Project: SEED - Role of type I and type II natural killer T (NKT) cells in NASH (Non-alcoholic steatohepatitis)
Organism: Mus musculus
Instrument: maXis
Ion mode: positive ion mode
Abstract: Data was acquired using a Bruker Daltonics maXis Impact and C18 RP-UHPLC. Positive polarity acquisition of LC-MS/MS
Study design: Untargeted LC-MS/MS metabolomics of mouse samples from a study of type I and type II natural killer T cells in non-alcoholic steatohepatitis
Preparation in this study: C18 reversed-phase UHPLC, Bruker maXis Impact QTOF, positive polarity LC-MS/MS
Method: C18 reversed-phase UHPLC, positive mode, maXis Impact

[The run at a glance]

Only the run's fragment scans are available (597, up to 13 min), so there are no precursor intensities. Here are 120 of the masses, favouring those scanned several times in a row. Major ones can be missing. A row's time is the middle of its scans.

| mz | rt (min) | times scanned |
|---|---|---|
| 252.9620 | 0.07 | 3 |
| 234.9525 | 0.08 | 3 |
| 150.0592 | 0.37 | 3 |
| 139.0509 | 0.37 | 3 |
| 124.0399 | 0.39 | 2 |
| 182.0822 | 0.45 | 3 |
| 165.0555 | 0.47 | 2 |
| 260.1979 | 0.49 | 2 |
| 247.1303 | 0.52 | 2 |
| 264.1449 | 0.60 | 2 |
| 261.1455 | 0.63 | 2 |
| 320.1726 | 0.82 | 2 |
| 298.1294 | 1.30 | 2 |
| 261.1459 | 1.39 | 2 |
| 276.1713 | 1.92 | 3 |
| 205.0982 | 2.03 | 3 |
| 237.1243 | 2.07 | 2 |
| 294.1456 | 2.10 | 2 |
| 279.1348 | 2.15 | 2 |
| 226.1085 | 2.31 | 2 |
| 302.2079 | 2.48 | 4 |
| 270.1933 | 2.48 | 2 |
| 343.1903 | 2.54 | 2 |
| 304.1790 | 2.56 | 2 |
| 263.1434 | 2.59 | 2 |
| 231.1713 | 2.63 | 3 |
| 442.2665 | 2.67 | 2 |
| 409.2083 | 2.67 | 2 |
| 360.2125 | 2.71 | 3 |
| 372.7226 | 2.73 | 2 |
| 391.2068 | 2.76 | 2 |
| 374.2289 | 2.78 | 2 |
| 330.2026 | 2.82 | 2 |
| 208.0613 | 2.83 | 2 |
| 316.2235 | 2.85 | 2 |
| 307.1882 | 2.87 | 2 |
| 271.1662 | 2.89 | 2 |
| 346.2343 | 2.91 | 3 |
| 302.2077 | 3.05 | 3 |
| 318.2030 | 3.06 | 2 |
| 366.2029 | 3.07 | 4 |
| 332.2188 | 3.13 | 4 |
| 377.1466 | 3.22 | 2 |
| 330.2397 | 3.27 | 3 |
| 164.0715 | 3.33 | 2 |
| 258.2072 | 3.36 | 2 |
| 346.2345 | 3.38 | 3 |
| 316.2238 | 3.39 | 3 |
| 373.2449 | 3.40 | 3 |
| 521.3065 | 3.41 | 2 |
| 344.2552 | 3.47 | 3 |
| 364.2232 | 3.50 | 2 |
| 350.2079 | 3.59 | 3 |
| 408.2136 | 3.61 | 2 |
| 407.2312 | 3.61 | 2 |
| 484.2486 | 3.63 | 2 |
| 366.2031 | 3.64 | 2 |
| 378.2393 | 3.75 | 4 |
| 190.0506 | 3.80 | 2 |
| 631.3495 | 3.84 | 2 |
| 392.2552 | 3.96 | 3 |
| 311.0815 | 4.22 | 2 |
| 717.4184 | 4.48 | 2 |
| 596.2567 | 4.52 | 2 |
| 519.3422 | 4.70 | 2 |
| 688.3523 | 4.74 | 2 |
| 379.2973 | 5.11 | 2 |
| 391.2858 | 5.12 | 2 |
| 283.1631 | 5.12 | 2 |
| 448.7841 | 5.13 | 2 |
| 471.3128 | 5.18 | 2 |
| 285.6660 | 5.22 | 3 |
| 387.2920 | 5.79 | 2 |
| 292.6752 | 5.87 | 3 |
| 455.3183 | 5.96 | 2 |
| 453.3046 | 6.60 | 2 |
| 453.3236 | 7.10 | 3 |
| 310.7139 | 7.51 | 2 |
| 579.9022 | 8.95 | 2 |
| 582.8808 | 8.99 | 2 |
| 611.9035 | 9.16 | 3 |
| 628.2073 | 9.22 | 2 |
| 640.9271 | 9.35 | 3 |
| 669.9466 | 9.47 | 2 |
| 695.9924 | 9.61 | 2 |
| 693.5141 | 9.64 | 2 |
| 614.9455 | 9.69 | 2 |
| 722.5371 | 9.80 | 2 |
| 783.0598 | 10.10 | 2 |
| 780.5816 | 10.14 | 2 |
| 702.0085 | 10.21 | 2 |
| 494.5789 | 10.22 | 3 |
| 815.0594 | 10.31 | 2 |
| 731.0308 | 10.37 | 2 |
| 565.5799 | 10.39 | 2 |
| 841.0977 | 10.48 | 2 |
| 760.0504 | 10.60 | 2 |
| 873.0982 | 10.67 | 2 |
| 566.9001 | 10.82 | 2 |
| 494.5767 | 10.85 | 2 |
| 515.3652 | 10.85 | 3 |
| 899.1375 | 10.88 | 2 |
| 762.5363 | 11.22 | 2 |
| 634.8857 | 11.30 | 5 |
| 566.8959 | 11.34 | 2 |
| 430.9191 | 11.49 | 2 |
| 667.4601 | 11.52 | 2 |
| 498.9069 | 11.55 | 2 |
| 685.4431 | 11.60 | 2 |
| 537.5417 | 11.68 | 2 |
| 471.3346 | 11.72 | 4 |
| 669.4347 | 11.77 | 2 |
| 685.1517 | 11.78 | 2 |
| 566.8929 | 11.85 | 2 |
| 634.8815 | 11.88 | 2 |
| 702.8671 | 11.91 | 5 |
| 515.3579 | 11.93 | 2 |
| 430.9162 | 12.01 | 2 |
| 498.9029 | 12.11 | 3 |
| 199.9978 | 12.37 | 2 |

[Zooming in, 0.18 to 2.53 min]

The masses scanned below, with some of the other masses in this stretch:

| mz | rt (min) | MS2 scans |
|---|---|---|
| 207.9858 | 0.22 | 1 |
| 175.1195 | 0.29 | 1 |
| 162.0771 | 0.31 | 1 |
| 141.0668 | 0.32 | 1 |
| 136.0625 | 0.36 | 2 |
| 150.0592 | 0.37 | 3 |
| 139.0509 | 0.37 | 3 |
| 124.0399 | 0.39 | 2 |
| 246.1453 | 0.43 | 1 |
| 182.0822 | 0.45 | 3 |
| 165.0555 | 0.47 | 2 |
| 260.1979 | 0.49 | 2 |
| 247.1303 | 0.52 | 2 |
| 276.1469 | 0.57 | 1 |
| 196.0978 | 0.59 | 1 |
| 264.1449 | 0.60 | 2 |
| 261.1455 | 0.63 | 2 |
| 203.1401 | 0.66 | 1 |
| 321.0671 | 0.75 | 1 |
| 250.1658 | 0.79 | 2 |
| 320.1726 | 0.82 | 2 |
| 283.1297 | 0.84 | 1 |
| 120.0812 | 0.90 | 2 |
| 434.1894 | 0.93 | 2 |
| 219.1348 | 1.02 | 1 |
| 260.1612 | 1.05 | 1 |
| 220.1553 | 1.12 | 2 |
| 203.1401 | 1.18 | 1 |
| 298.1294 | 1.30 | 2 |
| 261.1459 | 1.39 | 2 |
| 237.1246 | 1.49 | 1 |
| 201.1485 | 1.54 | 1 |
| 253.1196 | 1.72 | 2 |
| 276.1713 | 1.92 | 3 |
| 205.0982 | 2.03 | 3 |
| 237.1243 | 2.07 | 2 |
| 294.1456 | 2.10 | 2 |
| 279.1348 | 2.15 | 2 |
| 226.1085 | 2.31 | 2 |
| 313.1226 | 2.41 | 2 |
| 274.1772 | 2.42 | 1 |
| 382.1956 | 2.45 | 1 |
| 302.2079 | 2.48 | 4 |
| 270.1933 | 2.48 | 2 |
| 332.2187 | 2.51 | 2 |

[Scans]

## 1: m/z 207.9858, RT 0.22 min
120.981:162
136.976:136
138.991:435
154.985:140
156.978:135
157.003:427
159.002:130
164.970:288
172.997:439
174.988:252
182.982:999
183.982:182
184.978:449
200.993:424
Likely inorganic or metal-containing ion. This scan alone may not settle the call. (p = 0.67)

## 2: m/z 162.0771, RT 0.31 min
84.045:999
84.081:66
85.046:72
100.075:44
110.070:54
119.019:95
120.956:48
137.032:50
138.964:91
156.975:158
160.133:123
Ion C6H12NO4+, likely [M+H]+ of C6H11NO4; structure open. (p = 0.98). Likely class: Carboxylic acids and derivatives.
Candidates for C6H11NO4 [M+H]+, with the chance of each:
- Glutamic acid gamma methyl ester, COC(=O)CCC(N)C(=O)O, p=0.26
- methyl glutamate, COC(=O)C(N)CCC(=O)O, p=0.05
- something else, p=0.69

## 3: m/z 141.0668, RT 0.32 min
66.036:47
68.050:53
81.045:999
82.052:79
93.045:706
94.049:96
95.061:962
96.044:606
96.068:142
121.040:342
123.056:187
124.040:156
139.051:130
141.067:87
Precursor loses H2O to 123.056, CH3NO to 96.044, CH2O2 to 95.061, C2H4O2 to 81.045. Tentatively imidazole propionate, O=C(O)CCc1c[nH]cn1 (C6H8N2O2, [M+H]+). (p = 0.65). Likely class: Azoles.
Candidates for C6H8N2O2 [M+H]+, with the chance of each:
- imidazole propionate, O=C(O)CCc1c[nH]cn1, p=0.65
- something else, p=0.35

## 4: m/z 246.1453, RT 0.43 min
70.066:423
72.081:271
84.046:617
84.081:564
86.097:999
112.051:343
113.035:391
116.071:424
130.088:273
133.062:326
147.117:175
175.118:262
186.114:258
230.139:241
Low-mass fragments fit 116.071 C5H10NO2+, 86.097 C5H12N+, 84.081 C5H10N+, 84.046 C4H6NO+, 70.066 C4H8N+. Often a marker: 86.097 (leucine or isoleucine immonium), 84.081 (lysine or pipecolate immonium), 84.046 (glutamate or glutamine fragment); isomers are possible. Formula candidates: C10H20N3O4+, score 0.30. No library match.

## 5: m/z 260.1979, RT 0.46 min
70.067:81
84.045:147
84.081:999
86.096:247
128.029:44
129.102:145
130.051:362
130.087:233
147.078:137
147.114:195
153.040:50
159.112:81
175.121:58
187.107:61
[M+H]+ of C12H25N3O3; probably H-Lys-Leu-OH, CC(C)CC(NC(=O)C(N)CCCCN)C(=O)O or a near isomer. (p = 0.70)

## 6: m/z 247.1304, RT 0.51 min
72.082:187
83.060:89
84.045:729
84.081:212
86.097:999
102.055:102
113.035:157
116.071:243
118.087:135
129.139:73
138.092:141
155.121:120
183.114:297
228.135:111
Ion C10H19N2O5+, likely [M+H]+ of C10H18N2O5; structure open. (p = 0.94). Likely class: Carboxylic acids and derivatives.
Candidates for C10H18N2O5 [M+H]+, with the chance of each:
- H-glu-val-oh, CC(C)C(NC(=O)C(N)CCC(=O)O)C(=O)O, p=0.46
- gamma-glutamylvaline, CC(C)C(NC(=O)CCC(N)C(=O)O)C(=O)O, p=0.06
- something else, p=0.48

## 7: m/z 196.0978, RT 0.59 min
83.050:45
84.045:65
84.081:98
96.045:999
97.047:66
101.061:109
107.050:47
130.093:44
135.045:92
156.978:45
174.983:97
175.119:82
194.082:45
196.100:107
The ion is C10H14NO3+. (p = 0.99).
Candidates for C10H13NO3 [M+H]+, with the chance of each:
- 1-[5-(hydroxymethyl)oxolan-2-yl]pyridin-4-one, O=c1ccn(C2CCC(CO)O2)cc1, p=0.09
- 1-[5-(hydroxymethyl)oxolan-2-yl]pyridin-2-one, O=c1ccccn1C1CCC(CO)O1, p=0.04
- something else, p=0.87

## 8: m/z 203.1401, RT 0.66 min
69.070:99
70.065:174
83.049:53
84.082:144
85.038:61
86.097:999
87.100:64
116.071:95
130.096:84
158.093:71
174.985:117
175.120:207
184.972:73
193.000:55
Ion C9H19N2O3+, likely [M+H]+ of C9H18N2O3; structure open. (p = 0.80). Likely class: Carboxylic acids and derivatives.
Candidates for C9H18N2O3 [M+H]+, with the chance of each:
- H-ile-ala-oh, CCC(C)C(N)C(=O)NC(C)C(=O)O, p=0.15
- Leu-ala, CC(C)CC(N)C(=O)NC(C)C(=O)O, p=0.13
- Ala-Ile, CCC(C)C(NC(=O)C(C)N)C(=O)O, p=0.05
- something else, p=0.67

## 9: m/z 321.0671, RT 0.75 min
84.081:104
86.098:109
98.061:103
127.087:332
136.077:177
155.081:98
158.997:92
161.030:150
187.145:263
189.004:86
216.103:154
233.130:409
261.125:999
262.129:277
Low-mass fragments fit 136.077 C8H10NO+, 86.098 C5H12N+, 84.081 C5H10N+. Often a marker: 136.077 (tyrosine immonium); isomers are possible. Formula: undetermined. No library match.

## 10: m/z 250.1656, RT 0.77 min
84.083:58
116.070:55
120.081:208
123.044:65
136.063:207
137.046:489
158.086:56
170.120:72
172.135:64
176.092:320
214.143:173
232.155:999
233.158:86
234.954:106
Ion C11H24NO5+, likely [M+H]+ of C11H23NO5; structure open. (p = 0.95) Likely class: Organooxygen compounds.

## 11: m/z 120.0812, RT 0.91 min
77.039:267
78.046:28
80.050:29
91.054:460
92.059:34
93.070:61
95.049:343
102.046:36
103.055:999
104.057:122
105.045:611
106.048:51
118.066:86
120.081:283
The ion is C8H10N+. Possibly formed in the source. (p = 1.00)

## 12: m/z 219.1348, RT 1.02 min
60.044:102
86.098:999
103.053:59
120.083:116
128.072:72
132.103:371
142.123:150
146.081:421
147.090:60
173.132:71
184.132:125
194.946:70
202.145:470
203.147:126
Ion C9H19N2O4+, likely [M+H]+ of C9H18N2O4; structure open. (p = 0.99). Likely class: Carboxylic acids and derivatives.
Candidates for C9H18N2O4 [M+H]+, with the chance of each:
- Serylleucine, CC(C)CC(NC(=O)C(N)CO)C(=O)O, p=0.31
- CC(C)CC(NC(=O)C(O)CN)C(=O)O, p=0.09
- something else, p=0.60

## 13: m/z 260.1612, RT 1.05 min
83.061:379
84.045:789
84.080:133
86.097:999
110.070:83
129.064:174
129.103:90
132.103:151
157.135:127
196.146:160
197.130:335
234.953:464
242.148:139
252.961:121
Ion C11H22N3O4+, likely [M+H]+ of C11H21N3O4; structure open. (p = 0.95) Likely class: Carboxylic acids and derivatives.

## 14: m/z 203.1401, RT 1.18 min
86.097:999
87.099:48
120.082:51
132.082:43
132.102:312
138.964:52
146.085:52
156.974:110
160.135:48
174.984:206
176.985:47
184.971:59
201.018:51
Tentatively Ala-Leu, CC(C)CC(NC(=O)C(C)N)C(=O)O or a related isomer (C9H18N2O3, [M+H]+). (p = 0.51) Likely class: Carboxylic acids and derivatives.

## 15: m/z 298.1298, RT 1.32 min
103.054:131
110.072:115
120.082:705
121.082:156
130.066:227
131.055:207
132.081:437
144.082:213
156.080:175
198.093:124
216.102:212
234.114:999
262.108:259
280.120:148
Ion C14H20NO6+, likely [M+H]+ of C14H19NO6; structure open. (p = 0.97). Likely class: Carboxylic acids and derivatives.
Candidates for C14H19NO6 [M+H]+, with the chance of each:
- O=C(O)C(Cc1ccccc1)NCC1(O)OCC(O)C1O, p=0.28
- O=CC(NC(Cc1ccccc1)C(=O)O)C(O)C(O)CO (in silico), p=0.05
- O=C(O)C(Cc1ccccc1)N=CC(O)C(O)C(O)CO (in silico), p=0.03
- something else, p=0.64

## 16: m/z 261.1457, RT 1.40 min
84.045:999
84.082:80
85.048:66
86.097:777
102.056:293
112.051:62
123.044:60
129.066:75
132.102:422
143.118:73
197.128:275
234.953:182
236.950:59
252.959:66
Ion C11H21N2O5+, likely [M+H]+ of C11H20N2O5; structure open. (p = 0.97). Likely class: Carboxylic acids and derivatives.
Candidates for C11H20N2O5 [M+H]+, with the chance of each:
- Glu-Leu, CC(C)CC(NC(=O)C(N)CCC(=O)O)C(=O)O, p=0.50
- glutamylisoleucine, CCC(C)C(NC(=O)C(N)CCC(=O)O)C(=O)O, p=0.04
- something else, p=0.46

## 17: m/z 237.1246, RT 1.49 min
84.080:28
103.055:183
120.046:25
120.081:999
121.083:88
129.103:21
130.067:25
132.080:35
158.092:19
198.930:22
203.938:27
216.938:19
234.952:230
Ion C12H17N2O3+, likely [M+H]+ of C12H16N2O3; structure open. (p = 0.98) Likely class: Carboxylic acids and derivatives.

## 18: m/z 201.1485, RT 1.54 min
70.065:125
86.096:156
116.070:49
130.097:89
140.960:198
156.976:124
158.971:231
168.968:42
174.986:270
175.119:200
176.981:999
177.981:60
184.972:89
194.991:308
Low-mass fragments fit 130.097 C5H12N3O+. Formula: undetermined. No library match.

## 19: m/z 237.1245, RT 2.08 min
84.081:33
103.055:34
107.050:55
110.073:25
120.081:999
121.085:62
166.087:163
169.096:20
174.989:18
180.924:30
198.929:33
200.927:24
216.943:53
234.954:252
Ion C12H17N2O3+, likely [M+H]+ of C12H16N2O3; structure open. (p = 0.97) Likely class: Carboxylic acids and derivatives.

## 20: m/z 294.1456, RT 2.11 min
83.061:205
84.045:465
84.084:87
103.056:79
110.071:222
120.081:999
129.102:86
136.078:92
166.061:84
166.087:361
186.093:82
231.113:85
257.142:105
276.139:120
Ion C14H20N3O4+, likely [M+H]+ of C14H19N3O4; structure open. (p = 0.95). Likely class: Carboxylic acids and derivatives.
Candidates for C14H19N3O4 [M+H]+, with the chance of each:
- Gln-Phe, NC(=O)CCC(N)C(=O)NC(Cc1ccccc1)C(=O)O, p=0.63
- something else, p=0.37

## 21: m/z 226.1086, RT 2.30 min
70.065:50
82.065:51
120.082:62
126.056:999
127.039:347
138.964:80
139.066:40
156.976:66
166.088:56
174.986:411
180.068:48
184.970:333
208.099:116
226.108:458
Tentative composition C11H16NO4+. This spectrum alone may not be enough to confirm it. (p = 0.77).
Candidates for C11H15NO4 [M+H]+, with the chance of each:
- 5-(3-hydroxy-2-methyl-4-oxo-1-pyridinyl)pentanoic acid, Cc1c(O)c(=O)ccn1CCCCC(=O)O, p=0.16
- something else, p=0.84

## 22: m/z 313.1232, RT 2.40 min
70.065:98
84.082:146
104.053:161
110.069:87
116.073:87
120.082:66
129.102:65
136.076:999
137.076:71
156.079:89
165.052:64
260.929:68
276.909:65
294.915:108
Tentatively Tyr-Met, CSCCC(NC(=O)C(N)Cc1ccc(O)cc1)C(=O)O or a related isomer (C14H20N2O4S, [M+H]+). (p = 0.61) Likely class: Carboxylic acids and derivatives.

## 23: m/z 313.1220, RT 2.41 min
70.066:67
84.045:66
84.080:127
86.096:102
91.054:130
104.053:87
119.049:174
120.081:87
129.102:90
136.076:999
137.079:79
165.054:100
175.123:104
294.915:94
Tentatively Tyr-Met, CSCCC(NC(=O)C(N)Cc1ccc(O)cc1)C(=O)O or a related isomer (C14H20N2O4S, [M+H]+). (p = 0.61) Likely class: Carboxylic acids and derivatives.

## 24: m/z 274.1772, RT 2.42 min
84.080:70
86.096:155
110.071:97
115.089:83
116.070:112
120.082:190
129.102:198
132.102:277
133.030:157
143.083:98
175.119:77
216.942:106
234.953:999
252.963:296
Tentative composition C12H24N3O4+. This spectrum alone may not be enough to confirm it. Some main peaks are unassigned, so the spectrum may be mixed.

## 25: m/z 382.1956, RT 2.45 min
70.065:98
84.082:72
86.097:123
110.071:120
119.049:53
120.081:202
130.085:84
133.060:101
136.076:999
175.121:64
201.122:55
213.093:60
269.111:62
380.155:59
Tentatively Leu-Val-Glu, CC(C)CC(N)C(=O)NC(C(=O)NC(CCC(=O)O)C(=O)O)C(C)C or a related isomer (C16H29N3O6, [M+Na]+). This ion alone may not settle the call. (p = 0.51)

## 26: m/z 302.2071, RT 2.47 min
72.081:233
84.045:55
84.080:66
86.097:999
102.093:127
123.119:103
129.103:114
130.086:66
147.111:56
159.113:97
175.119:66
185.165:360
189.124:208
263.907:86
Tentatively Val-Ala-Ile, CCC(C)C(NC(=O)C(C)NC(=O)C(N)C(C)C)C(=O)O or a related isomer (C14H27N3O4, [M+H]+). (p = 0.50) Likely class: Polypeptides.

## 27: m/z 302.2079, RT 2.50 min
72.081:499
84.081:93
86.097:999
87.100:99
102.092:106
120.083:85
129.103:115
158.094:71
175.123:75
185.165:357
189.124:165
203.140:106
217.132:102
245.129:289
Tentatively Val-Ala-Ile, CCC(C)C(NC(=O)C(C)NC(=O)C(N)C(C)C)C(=O)O or a related isomer (C14H27N3O4, [M+H]+). (p = 0.50) Likely class: Polypeptides.

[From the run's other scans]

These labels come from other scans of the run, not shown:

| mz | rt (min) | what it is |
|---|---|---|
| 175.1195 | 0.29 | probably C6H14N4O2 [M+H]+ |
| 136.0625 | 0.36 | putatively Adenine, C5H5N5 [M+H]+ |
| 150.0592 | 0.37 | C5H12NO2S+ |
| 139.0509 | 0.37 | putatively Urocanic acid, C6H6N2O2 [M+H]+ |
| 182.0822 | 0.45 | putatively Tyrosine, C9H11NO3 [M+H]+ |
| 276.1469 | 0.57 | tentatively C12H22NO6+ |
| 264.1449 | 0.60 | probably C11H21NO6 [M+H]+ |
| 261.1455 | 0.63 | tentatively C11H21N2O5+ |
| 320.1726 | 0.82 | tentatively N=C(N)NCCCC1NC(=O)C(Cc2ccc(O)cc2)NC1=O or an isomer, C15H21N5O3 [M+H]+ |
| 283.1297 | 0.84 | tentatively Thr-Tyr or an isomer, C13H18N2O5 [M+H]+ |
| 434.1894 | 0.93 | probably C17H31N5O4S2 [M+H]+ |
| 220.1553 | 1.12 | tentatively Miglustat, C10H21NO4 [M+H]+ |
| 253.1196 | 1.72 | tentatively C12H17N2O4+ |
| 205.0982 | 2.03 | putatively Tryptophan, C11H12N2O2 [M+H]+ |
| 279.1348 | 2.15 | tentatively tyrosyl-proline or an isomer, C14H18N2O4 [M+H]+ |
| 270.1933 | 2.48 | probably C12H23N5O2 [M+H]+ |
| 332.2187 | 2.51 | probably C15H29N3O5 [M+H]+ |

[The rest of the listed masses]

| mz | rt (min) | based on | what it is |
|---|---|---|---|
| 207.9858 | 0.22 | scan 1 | probably an inorganic or metal-containing ion |
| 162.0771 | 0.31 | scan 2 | probably C6H11NO4 [M+H]+ |
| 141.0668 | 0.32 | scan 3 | tentatively imidazole propionate, C6H8N2O2 [M+H]+ |
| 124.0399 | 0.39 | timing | probably [M+H-NH3]+ of the molecule that gives 141.0668 (tentatively imidazole propionate) |
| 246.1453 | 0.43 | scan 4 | unknown |
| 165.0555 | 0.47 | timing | probably [M+H-NH3]+ of the molecule that gives 182.0822 (putatively Tyrosine) |
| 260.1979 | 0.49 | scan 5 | likely H-Lys-Leu-OH or an isomer, C12H25N3O3 [M+H]+ |
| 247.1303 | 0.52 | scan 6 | probably C10H18N2O5 [M+H]+ |
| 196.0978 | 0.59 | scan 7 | C10H14NO3+ |
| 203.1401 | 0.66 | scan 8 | probably C9H18N2O3 [M+H]+ |
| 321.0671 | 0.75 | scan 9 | unknown |
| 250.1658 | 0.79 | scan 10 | probably C11H23NO5 [M+H]+ |
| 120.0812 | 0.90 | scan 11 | C8H10N+ |
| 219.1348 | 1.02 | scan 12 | probably C9H18N2O4 [M+H]+ |
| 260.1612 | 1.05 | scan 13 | probably C11H21N3O4 [M+H]+ |
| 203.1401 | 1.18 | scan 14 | tentatively Ala-Leu or an isomer, C9H18N2O3 [M+H]+ |
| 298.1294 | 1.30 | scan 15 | probably C14H19NO6 [M+H]+ |
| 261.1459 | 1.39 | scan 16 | probably C11H20N2O5 [M+H]+ |
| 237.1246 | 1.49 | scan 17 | probably C12H16N2O3 [M+H]+ |
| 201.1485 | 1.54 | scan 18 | unknown |
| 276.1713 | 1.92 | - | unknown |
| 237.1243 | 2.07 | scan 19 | probably C12H16N2O3 [M+H]+ |
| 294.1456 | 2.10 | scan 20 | probably C14H19N3O4 [M+H]+ |
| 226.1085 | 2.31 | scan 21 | tentatively C11H16NO4+ |
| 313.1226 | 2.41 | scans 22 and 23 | tentatively Tyr-Met or an isomer, C14H20N2O4S [M+H]+ |
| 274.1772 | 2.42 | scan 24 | tentatively C12H24N3O4+ (the spectrum may be mixed) |
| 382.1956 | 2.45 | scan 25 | tentatively Leu-Val-Glu or an isomer, C16H29N3O6 [M+Na]+ |
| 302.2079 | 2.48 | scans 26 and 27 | tentatively Val-Ala-Ile or an isomer, C14H27N3O4 [M+H]+ |

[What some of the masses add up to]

- At 0.32 min, 2 masses probably come from one molecule, tentatively imidazole propionate (C6H8N2O2): 141.0668 [M+H]+ and 124.0399 [M+H-NH3]+.
- At 0.45 min, 2 masses probably come from one molecule, putatively Tyrosine (C9H11NO3): 182.0822 [M+H]+ and 165.0555 [M+H-NH3]+.